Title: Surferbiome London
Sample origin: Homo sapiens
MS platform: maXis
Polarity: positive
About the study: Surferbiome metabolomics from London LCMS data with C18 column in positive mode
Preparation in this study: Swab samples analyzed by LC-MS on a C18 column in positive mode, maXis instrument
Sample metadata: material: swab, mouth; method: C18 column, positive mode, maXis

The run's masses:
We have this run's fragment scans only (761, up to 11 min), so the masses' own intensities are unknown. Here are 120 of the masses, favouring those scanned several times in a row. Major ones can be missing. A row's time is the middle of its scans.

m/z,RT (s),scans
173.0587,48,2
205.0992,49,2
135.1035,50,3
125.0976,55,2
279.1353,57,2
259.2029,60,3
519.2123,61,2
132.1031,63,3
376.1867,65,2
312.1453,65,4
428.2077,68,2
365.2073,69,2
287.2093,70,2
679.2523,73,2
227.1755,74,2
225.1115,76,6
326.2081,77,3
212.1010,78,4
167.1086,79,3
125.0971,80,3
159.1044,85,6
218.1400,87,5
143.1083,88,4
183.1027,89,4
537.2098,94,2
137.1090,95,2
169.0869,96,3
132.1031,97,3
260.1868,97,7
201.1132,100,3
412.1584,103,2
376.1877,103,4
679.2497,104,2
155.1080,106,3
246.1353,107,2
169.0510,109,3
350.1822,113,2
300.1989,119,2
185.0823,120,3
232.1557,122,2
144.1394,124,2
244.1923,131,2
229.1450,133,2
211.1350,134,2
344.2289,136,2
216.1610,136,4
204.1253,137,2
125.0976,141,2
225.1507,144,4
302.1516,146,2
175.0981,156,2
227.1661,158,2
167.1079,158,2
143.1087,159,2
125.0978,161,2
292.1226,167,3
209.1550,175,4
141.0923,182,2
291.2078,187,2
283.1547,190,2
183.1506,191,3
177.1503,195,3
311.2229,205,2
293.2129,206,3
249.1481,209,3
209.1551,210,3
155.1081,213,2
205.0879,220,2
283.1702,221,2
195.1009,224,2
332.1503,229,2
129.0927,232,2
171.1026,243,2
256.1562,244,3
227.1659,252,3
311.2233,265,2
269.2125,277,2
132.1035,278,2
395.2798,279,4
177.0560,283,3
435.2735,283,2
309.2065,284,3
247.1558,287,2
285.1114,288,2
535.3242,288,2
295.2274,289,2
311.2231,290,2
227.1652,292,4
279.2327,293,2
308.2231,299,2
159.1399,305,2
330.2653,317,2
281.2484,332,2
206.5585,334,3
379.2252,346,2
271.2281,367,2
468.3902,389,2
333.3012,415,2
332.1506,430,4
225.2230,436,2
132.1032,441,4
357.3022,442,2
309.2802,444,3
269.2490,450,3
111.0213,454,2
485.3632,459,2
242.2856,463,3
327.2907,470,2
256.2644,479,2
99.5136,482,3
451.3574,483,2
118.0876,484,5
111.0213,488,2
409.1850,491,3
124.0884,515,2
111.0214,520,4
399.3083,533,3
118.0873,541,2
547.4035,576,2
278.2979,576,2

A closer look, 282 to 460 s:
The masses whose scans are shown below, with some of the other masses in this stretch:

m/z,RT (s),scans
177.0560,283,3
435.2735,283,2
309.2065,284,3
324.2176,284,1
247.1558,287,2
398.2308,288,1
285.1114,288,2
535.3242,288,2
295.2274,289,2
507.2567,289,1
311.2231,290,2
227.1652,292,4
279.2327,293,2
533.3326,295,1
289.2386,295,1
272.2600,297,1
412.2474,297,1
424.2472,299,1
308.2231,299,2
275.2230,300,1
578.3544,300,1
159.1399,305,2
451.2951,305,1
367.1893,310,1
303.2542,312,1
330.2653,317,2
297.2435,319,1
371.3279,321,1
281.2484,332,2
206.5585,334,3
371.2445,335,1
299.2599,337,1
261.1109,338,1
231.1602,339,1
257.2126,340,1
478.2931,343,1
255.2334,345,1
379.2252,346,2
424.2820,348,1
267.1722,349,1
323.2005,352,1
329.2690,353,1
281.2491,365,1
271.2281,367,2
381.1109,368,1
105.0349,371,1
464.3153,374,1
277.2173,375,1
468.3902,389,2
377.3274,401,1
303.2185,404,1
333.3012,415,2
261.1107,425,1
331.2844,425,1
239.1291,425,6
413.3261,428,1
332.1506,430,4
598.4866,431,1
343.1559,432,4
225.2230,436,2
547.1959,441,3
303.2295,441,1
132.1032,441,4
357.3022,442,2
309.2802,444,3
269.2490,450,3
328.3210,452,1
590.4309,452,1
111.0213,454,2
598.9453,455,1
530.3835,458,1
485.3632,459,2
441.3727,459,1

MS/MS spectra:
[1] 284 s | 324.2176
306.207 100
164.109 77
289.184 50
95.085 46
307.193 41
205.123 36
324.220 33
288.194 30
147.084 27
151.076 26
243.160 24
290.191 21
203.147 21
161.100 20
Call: Composition C18H30NO4+; not identified further.

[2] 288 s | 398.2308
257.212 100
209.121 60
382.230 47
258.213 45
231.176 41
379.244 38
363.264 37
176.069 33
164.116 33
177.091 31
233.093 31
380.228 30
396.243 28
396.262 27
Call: Lipid: LPE 12:0 (C17H36NO7P, [M+H]+). Branching and the place of the chain on the backbone are not determined.
Assigned peaks: 176.069 C10H10NO2+; 177.091 C11H13O2+

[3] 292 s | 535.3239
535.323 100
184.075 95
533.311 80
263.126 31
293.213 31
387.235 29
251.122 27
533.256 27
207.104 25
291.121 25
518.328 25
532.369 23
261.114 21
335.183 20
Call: No confident formula. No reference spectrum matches.

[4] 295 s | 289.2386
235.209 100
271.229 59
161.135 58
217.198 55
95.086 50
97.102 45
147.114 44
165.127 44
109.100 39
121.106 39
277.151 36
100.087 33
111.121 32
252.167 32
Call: Ion formula probably C16H33O4+. A better scan would help confirm this. Some main peaks are unassigned, so the spectrum may be mixed.

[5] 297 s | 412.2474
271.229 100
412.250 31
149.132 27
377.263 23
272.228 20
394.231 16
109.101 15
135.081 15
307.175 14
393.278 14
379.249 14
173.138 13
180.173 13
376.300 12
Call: Ion formula probably C18H39NO7P+. A better scan would help confirm this.

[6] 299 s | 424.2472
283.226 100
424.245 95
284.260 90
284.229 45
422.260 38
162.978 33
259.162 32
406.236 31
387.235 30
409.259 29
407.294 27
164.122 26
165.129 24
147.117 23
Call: Level 3: LPE 14:1 | C19H38NO7P | [M+H]+.
Assigned peaks: 147.117 C11H15+; 162.978 C4H4O5P+; 283.226 C17H31O3+; 406.236 C19H37NO6P+ (H2O lost); 424.245 precursor

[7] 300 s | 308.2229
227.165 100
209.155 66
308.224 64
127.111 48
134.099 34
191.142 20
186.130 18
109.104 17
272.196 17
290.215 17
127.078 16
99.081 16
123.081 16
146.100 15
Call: By mass alone: 123.081 C8H11O+, 99.081 C6H11O+. No confident formula. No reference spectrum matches.

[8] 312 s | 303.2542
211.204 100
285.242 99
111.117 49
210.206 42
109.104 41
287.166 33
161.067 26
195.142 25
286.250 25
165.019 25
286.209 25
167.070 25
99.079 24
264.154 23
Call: A weak lead: MG 14:0, C17H34O4, [M+H]+. Some main peaks are unassigned, so the spectrum may be mixed.

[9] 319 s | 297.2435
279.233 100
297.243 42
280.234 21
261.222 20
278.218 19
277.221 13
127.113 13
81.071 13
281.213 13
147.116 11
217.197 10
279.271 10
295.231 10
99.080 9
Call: Composition C18H33O3+; not identified further.

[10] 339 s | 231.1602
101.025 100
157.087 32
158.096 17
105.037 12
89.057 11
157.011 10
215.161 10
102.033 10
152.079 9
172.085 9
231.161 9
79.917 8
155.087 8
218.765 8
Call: Ion formula probably C12H23O4+. Some main peaks are unassigned, so the spectrum may be mixed.

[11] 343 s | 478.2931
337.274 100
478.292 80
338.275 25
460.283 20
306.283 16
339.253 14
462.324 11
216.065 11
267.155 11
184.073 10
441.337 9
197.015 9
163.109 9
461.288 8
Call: Composition C23H45NO7P+; not identified further.
Assigned peaks: 184.073 C5H15NO4P+; 216.065 C12H10NO3+; 337.274 C21H37O3+; 339.253 C20H35O4+; 460.283 C23H43NO6P+ (H2O lost); 478.292 precursor

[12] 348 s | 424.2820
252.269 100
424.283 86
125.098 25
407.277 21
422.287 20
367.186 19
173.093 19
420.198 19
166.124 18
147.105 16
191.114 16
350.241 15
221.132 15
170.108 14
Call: No confident formula. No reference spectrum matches.

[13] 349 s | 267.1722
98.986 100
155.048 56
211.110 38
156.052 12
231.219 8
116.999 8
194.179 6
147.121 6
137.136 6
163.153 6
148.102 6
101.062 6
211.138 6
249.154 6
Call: C12H28O4P+; most likely C12H27O4P as [M+H]+. No structure assigned.

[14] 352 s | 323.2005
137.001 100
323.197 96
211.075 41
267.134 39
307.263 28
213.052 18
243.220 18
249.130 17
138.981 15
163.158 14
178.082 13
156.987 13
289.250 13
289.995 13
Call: Ion formula probably C15H32O5P+. A better scan would help confirm this. Some main peaks are unassigned, so the spectrum may be mixed.

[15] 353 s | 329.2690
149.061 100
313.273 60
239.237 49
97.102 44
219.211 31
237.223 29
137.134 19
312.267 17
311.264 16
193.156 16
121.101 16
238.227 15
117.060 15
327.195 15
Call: Ion formula probably C19H37O4+.

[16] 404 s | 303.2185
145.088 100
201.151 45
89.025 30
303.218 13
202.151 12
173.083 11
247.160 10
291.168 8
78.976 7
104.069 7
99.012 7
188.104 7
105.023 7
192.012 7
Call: Ion formula probably C16H31O5+. A better scan would help confirm this. Some main peaks are unassigned, so the spectrum may be mixed.

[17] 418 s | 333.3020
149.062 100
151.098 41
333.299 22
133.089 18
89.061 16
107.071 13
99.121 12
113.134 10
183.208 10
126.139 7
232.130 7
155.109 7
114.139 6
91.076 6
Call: Ion formula probably C19H41O4+. A better scan would help confirm this. Some main peaks are unassigned, so the spectrum may be mixed.

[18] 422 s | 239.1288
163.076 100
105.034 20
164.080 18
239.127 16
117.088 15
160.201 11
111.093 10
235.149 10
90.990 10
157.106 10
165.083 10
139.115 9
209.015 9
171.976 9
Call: Ion formula probably C13H19O4+.

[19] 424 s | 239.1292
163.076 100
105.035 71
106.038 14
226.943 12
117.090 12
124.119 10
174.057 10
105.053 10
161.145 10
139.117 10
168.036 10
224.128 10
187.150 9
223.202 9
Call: Composition C13H19O4+; not identified further. A better scan would help confirm this. Some main peaks are unassigned, so the spectrum may be mixed.

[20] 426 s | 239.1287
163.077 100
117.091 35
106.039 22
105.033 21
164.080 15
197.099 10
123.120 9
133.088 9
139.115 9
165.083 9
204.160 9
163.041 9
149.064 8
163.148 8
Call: C13H19O4+; most likely C13H18O4 as [M+H]+. No structure assigned.

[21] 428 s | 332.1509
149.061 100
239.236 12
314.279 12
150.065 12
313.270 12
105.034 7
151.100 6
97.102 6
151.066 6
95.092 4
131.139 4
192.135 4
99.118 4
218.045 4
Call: Ion formula probably C18H22NO5+. A better scan would help confirm this. Some main peaks are unassigned, so the spectrum may be mixed.

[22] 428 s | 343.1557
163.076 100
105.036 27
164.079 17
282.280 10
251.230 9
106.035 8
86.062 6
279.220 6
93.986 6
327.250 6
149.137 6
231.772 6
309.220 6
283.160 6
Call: Ion formula probably C20H23O5+.

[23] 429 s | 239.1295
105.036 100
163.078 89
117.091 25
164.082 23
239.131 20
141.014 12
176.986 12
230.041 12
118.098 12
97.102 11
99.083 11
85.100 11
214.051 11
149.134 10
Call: Composition C13H19O4+; not identified further. A better scan would help confirm this. Some main peaks are unassigned, so the spectrum may be mixed.

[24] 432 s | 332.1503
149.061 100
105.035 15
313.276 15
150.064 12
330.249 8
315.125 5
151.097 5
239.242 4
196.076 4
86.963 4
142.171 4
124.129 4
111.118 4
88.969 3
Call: Ion formula probably C18H22NO5+.

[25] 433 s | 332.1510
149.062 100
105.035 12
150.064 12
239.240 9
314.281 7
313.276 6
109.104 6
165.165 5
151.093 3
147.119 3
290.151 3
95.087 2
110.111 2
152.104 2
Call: Ion formula probably C18H22NO5+. A better scan would help confirm this. Some main peaks are unassigned, so the spectrum may be mixed.

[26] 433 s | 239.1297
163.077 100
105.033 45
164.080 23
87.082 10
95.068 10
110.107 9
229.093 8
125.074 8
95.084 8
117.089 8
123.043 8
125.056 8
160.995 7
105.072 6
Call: Ion formula probably C13H19O4+. A better scan would help confirm this.

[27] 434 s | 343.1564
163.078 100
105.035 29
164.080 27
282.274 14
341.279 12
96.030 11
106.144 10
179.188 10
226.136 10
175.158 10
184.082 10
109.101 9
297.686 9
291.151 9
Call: Composition C20H23O5+; not identified further. A better scan would help confirm this. Some main peaks are unassigned, so the spectrum may be mixed.

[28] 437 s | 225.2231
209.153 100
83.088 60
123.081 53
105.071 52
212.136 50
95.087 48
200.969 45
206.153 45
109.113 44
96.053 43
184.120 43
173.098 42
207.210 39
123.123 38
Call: Ion formula probably C15H29O+. A better scan would help confirm this. Some main peaks are unassigned, so the spectrum may be mixed.

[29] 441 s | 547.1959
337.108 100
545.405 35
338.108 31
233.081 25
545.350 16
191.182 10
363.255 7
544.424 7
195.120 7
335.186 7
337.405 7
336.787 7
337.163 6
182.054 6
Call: No confident formula. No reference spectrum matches.

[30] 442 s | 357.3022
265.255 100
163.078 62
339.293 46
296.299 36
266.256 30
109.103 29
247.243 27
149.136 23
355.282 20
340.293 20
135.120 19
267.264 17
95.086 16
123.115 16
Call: Ion formula probably C21H41O4+.

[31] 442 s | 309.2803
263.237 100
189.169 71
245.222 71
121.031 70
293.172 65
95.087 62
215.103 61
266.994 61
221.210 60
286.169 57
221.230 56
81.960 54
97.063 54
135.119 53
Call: Ion formula probably C20H37O2+. Some main peaks are unassigned, so the spectrum may be mixed.

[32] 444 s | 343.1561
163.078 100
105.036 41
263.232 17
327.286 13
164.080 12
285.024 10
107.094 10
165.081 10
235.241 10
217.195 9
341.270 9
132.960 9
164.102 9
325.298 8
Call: Composition C20H23O5+; not identified further. A better scan would help confirm this. Some main peaks are unassigned, so the spectrum may be mixed.

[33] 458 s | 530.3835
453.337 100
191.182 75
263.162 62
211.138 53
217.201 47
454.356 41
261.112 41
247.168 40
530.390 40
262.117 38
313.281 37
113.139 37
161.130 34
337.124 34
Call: Ion formula probably C32H52NO5+.

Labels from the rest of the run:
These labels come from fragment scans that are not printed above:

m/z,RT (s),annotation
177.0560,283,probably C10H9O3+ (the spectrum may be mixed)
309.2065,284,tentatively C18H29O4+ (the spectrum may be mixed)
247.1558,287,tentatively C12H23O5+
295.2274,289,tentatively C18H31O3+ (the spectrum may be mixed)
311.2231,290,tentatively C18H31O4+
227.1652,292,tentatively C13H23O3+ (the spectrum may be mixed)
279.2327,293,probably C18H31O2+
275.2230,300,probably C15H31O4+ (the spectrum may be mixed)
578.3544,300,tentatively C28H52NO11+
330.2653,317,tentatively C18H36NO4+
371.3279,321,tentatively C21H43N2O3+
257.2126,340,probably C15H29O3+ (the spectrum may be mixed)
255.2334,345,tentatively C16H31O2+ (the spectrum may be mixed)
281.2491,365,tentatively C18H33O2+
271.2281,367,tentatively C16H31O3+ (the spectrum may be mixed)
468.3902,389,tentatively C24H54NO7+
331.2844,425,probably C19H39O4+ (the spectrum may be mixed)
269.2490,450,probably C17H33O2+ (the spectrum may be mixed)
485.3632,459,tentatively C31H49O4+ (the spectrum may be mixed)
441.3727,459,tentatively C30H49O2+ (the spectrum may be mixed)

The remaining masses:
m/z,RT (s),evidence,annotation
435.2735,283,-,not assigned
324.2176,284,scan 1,probably C18H30NO4+
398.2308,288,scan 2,"LPE 12:0, C17H36NO7P [M+H]+"
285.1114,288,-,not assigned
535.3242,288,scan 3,not assigned
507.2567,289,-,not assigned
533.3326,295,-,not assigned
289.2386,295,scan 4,tentatively C16H33O4+ (the spectrum may be mixed)
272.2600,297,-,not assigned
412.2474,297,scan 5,tentatively C18H39NO7P+
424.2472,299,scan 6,"LPE 14:1, C19H38NO7P [M+H]+"
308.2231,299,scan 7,not assigned
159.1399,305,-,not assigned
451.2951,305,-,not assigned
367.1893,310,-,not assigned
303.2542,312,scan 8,"tentatively MG 14:0, C17H34O4 [M+H]+ (the spectrum may be mixed)"
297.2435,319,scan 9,probably C18H33O3+
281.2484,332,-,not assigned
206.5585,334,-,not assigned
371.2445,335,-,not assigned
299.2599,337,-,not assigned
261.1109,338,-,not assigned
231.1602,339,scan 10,tentatively C12H23O4+ (the spectrum may be mixed)
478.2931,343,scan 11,C23H45NO7P+
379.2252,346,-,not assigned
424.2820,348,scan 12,not assigned
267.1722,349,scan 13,probably C12H27O4P [M+H]+
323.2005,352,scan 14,tentatively C15H32O5P+ (the spectrum may be mixed)
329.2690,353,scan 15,tentatively C19H37O4+
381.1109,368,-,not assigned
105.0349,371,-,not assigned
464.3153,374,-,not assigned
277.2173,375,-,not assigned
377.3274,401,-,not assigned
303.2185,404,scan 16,tentatively C16H31O5+ (the spectrum may be mixed)
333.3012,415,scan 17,tentatively C19H41O4+ (the spectrum may be mixed)
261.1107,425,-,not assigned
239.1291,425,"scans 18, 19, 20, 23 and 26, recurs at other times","probably C13H18O4 [M+H]+ (perhaps background, or a peak's tail)"
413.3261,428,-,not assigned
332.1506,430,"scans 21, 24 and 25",tentatively C18H22NO5+ (the spectrum may be mixed)
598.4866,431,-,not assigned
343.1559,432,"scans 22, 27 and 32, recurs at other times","tentatively C20H23O5+ (perhaps background, or a peak's tail)"
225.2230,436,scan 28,tentatively C15H29O+ (the spectrum may be mixed)
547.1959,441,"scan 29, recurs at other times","not assigned (perhaps background, or a peak's tail)"
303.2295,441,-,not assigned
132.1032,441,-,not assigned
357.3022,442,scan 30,tentatively C21H41O4+
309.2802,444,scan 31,tentatively C20H37O2+ (the spectrum may be mixed)
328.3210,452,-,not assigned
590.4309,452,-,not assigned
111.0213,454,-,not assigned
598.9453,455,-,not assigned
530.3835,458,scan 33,tentatively C32H52NO5+